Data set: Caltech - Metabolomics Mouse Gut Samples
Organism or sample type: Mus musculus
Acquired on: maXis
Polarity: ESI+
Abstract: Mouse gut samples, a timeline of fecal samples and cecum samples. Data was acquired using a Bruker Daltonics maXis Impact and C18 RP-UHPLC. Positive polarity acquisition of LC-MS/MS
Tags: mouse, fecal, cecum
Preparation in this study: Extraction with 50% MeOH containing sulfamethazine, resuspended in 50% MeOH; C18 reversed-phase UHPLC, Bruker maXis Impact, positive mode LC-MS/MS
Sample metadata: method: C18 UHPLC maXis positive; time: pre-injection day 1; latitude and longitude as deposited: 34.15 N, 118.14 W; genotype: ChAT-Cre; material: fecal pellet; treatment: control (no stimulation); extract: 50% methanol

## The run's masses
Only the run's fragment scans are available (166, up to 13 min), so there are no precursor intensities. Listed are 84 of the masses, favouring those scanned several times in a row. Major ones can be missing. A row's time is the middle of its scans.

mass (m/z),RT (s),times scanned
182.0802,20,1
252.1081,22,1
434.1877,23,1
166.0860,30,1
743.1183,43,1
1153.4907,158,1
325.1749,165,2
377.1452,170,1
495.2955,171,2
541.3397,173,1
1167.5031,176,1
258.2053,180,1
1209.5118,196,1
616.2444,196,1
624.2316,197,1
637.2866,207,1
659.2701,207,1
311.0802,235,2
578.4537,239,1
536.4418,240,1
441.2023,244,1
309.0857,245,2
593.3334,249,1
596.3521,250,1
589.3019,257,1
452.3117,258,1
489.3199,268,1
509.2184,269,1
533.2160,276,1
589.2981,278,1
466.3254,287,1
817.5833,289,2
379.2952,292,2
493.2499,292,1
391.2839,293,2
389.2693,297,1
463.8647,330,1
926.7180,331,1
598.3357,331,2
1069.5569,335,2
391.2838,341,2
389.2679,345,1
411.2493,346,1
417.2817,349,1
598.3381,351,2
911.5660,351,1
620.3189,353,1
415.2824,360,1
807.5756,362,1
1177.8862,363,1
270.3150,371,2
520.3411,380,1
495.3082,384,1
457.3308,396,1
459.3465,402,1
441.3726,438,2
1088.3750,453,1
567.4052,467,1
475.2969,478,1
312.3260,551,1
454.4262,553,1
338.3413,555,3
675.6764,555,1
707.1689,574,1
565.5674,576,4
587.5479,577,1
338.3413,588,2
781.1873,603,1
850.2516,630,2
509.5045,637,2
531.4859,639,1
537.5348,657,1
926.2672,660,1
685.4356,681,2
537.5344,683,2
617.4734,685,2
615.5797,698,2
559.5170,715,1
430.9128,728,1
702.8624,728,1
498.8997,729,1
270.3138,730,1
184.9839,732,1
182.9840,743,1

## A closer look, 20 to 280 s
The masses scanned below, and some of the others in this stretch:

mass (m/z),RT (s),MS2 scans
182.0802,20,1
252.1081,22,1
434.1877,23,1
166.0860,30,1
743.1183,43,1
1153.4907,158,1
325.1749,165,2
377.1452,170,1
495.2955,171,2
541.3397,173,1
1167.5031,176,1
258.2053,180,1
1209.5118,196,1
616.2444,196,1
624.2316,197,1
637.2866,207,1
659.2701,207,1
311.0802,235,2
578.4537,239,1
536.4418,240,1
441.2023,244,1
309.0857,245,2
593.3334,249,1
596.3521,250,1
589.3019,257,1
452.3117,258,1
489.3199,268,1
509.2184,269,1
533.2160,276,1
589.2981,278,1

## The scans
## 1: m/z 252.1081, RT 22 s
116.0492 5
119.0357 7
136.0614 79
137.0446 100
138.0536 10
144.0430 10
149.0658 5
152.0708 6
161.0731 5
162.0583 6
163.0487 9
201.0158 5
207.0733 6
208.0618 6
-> Assigned ions: 137.0446 C5H5N4O+, 136.0614 C5H6N5+. Tentatively Deoxyadenosine, Nc1ncnc2c1ncn2C1CC(O)C(CO)O1 (C10H13N5O3, [M+H]+). Confidence 0.57.
Possible structures for C10H13N5O3 [M+H]+ (probability):
0.57 Deoxyadenosine, Nc1ncnc2c1ncn2C1CC(O)C(CO)O1
0.04 5'-deoxyadenosine, CC1OC(n2cnc3c(N)ncnc32)C(O)C1O
0.04 cordycepin, Nc1ncnc2c1ncn2C1OC(CO)CC1O
0.35 something else

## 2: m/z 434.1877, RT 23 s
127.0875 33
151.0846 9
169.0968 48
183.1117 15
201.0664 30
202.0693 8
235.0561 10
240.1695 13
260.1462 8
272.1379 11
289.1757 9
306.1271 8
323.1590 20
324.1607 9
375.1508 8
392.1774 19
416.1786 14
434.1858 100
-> Ion C17H32N5O4S2+, likely [M+H]+ of C17H31N5O4S2; structure open. This scan alone may not settle the call. Confidence 0.81.

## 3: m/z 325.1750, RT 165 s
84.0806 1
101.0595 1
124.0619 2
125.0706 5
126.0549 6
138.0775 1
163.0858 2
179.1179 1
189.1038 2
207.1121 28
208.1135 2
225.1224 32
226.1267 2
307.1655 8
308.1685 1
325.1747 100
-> Best ion formula, uncertain: C16H25N2O5+. This spectrum alone may not be enough to confirm it. Confidence 0.63.

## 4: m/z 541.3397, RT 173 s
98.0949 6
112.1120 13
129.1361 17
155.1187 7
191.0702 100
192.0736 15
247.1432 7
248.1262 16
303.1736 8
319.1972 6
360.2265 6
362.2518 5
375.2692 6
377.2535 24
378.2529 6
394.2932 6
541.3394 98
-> Assigned product ions: 377.2535 C20H33N4O3+, 303.1736 C22H23O+, 191.0702 C11H11O3+, 112.1120 C7H14N+. Ion C30H45N4O5+, likely [M+H]+ of C30H44N4O5; structure open. Confidence 0.88.

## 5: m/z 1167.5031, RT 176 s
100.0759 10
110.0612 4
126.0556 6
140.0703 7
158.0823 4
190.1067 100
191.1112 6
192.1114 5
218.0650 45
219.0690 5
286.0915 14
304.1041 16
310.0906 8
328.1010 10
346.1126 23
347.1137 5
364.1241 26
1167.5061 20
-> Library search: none. No confident formula. By mass alone: 126.0556 C6H8NO2+, 100.0759 C5H10NO+.

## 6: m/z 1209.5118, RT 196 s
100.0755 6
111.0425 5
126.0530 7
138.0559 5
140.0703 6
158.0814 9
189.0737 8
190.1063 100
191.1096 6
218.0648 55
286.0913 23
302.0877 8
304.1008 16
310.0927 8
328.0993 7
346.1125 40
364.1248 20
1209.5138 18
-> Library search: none. No confident formula. By mass alone: 158.0814 C7H12NO3+, 140.0703 C7H10NO2+.

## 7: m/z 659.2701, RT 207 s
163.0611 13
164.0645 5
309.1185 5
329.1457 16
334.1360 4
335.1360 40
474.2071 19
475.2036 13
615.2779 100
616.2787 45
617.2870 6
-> Ion C33H40N4NaO9+, likely [M+Na]+ of C33H40N4O9; structure open. Another ion of the same compound would help confirm this. Confidence 0.87.

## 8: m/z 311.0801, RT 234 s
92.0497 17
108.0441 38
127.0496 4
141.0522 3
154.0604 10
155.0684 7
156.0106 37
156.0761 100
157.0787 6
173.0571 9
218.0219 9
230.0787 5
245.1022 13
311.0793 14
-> Assigned product ions: 156.0761 C6H10N3O2+, 108.0441 C6H6NO+. [M+H]+ of C12H14N4O4S, probably Sulfadimethoxine, COc1cc(NS(=O)(=O)c2ccc(N)cc2)nc(OC)n1. Confidence 0.79. Class: Benzene and substituted derivatives.
Possible structures for C12H14N4O4S [M+H]+ (probability):
0.79 Sulfadimethoxine, COc1cc(NS(=O)(=O)c2ccc(N)cc2)nc(OC)n1
0.09 sulphamoprine, COc1cc(OC)nc(NS(=O)(=O)c2ccc(N)cc2)n1
0.05 Sulfadoxine, COc1ncnc(NS(=O)(=O)c2ccc(N)cc2)c1OC
0.07 something else

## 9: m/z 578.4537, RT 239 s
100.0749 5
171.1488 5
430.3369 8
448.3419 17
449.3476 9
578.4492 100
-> Fragments: 448.3419 C27H46NO4+, 171.1488 C9H19N2O+, 100.0749 C5H10NO+. Tentatively N-acetyl-spermidine-CA, CC(=O)NCCCCNCCCNC(=O)CCC(C)C1CCC2C3C(O)CC4CC(O)CCC4(C)C3CC(O)C12C or a related isomer (C33H59N3O5, [M+H]+). Confidence 0.64. Class: Steroids and steroid derivatives.
Possible structures for C33H59N3O5 [M+H]+ (probability):
0.35 N-acetyl-spermidine-CA, CC(=O)NCCCCNCCCNC(=O)CCC(C)C1CCC2C3C(O)CC4CC(O)CCC4(C)C3CC(O)C12C
0.10 CC(=O)NCCCCNCCCNC(=O)CCC(C)C1CCC2C3C(O)C(O)C4CC(O)CCC4(C)C3CCC12C
0.55 something else

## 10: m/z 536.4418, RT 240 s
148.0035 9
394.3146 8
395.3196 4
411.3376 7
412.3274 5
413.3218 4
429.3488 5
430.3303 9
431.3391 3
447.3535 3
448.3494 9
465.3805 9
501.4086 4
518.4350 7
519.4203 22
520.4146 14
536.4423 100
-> Ion C31H58N3O4+, likely [M+H]+ of C31H57N3O4; structure open.

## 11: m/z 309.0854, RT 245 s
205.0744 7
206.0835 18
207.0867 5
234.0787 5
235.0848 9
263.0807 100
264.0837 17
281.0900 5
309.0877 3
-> Assigned ions: 263.0807 C16H11N2O2+, 235.0848 C15H11N2O+. [M+H]+ of C17H12N2O4, probably Flazin, O=C(O)c1cc2c([nH]c3ccccc32)c(-c2ccc(CO)o2)n1. Confidence 0.81. Class: Harmala alkaloids.
Possible structures for C17H12N2O4 [M+H]+ (probability):
0.81 Flazin, O=C(O)c1cc2c([nH]c3ccccc32)c(-c2ccc(CO)o2)n1
0.19 something else

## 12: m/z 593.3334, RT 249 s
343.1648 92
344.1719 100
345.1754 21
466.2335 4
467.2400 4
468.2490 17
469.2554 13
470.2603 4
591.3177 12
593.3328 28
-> Fragments: 469.2554 C28H37O6+, 468.2490 C26H34N3O5+, 467.2400 C28H35O6+, 343.1648 C19H23N2O4+. Ion C33H45N4O6+, likely [M+H]+ of C33H44N4O6; structure open. Confidence 0.88. Class: Tetrapyrroles and derivatives.
Possible structures for C33H44N4O6 [M+H]+ (probability):
0.12 CCC1=C(C)C(=O)NC1CC1=NC(=Cc2[nH]c(CC3NC(=O)C(CC)C3C)c(C)c2CCC(=O)O)C(CCC(=O)O)=C1C (in silico)
0.04 CCC=C(C)C(Cc1[nH]c(C=C2N=C(CC3NC(=O)C(C)=C3CC)C(C)=C2CCC(=O)O)c(CCC(=O)O)c1C)NC=O
0.84 something else

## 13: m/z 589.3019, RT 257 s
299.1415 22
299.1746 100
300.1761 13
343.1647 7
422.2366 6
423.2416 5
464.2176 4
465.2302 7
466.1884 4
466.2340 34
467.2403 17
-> Ion C33H41N4O6+, likely [M+H]+ of C33H40N4O6; structure open. This scan alone may not settle the call. Confidence 0.74.
Possible structures for C33H40N4O6 [M+H]+ (probability):
0.42 C=CC1=C(C)C(CC2=NC(=Cc3[nH]c(CC4NC(=O)C(C)=C4CC)c(C)c3CCC(=O)O)C(CCC(=O)O)=C2C)NC1=O
0.58 something else

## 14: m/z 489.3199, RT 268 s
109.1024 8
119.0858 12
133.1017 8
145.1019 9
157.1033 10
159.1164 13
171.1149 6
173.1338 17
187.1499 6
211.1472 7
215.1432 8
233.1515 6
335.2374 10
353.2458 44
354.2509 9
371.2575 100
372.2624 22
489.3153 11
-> Ion C29H45O6+, likely [M+H]+ of C29H44O6; structure open. This scan alone may not settle the call. Confidence 0.71.
Possible structures for C29H44O6 [M+H]+ (probability):
0.23 CC1(C)CCC2(C(=O)O)CCC3=C(CCC4C3(C)CCC3C4(C)CC(O)C(O)C3(C)C(=O)O)C2C1
0.77 something else

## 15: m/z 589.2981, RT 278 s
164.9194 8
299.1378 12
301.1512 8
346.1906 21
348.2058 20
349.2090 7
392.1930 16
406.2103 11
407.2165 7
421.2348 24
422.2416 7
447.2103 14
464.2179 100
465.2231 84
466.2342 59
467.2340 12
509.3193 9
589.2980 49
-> Ion C33H41N4O6+, likely [M+H]+ of C33H40N4O6; structure open. Confidence 0.86. Class: Tetrapyrroles and derivatives.
Possible structures for C33H40N4O6 [M+H]+ (probability):
0.13 CC=C1C(=CC2=NC(=Cc3[nH]c(CC4NC(=O)C(CC)=C4C)c(C)c3CCC(=O)O)C(CCC(=O)O)=C2C)NC(=O)C1C (in silico)
0.87 something else

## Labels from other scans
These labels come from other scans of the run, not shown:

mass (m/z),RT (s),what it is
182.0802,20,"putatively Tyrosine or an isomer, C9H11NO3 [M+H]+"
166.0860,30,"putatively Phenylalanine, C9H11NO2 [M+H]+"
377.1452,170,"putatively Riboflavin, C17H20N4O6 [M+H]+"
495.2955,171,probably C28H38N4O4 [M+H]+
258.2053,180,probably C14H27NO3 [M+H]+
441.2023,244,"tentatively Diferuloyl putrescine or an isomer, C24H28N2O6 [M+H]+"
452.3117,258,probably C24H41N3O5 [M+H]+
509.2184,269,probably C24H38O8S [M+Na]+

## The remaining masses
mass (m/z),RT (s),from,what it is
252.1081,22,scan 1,"tentatively Deoxyadenosine, C10H13N5O3 [M+H]+"
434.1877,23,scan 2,probably C17H31N5O4S2 [M+H]+
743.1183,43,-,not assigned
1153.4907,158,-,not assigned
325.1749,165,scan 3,tentatively C16H25N2O5+
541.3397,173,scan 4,probably C30H44N4O5 [M+H]+
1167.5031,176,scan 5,not assigned
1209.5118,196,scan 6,not assigned
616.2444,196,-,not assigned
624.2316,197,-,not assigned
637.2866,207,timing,probably [M+H]+ of the molecule that gives 659.2701 (C33H40N4O9)
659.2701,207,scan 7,probably C33H40N4O9 [M+Na]+
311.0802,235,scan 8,"likely Sulfadimethoxine, C12H14N4O4S [M+H]+, often an added standard"
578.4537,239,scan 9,"tentatively N-acetyl-spermidine-CA or an isomer, C33H59N3O5 [M+H]+"
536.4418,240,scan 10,probably C31H57N3O4 [M+H]+
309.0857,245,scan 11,"likely Flazin, C17H12N2O4 [M+H]+"
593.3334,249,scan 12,probably C33H44N4O6 [M+H]+
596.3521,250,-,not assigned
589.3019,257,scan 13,probably C33H40N4O6 [M+H]+
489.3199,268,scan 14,probably C29H44O6 [M+H]+
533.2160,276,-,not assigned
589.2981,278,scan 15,probably C33H40N4O6 [M+H]+

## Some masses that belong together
- At 207 s, 2 masses probably come from one molecule, C33H40N4O9: 659.2701 [M+Na]+ and 637.2866 [M+H]+.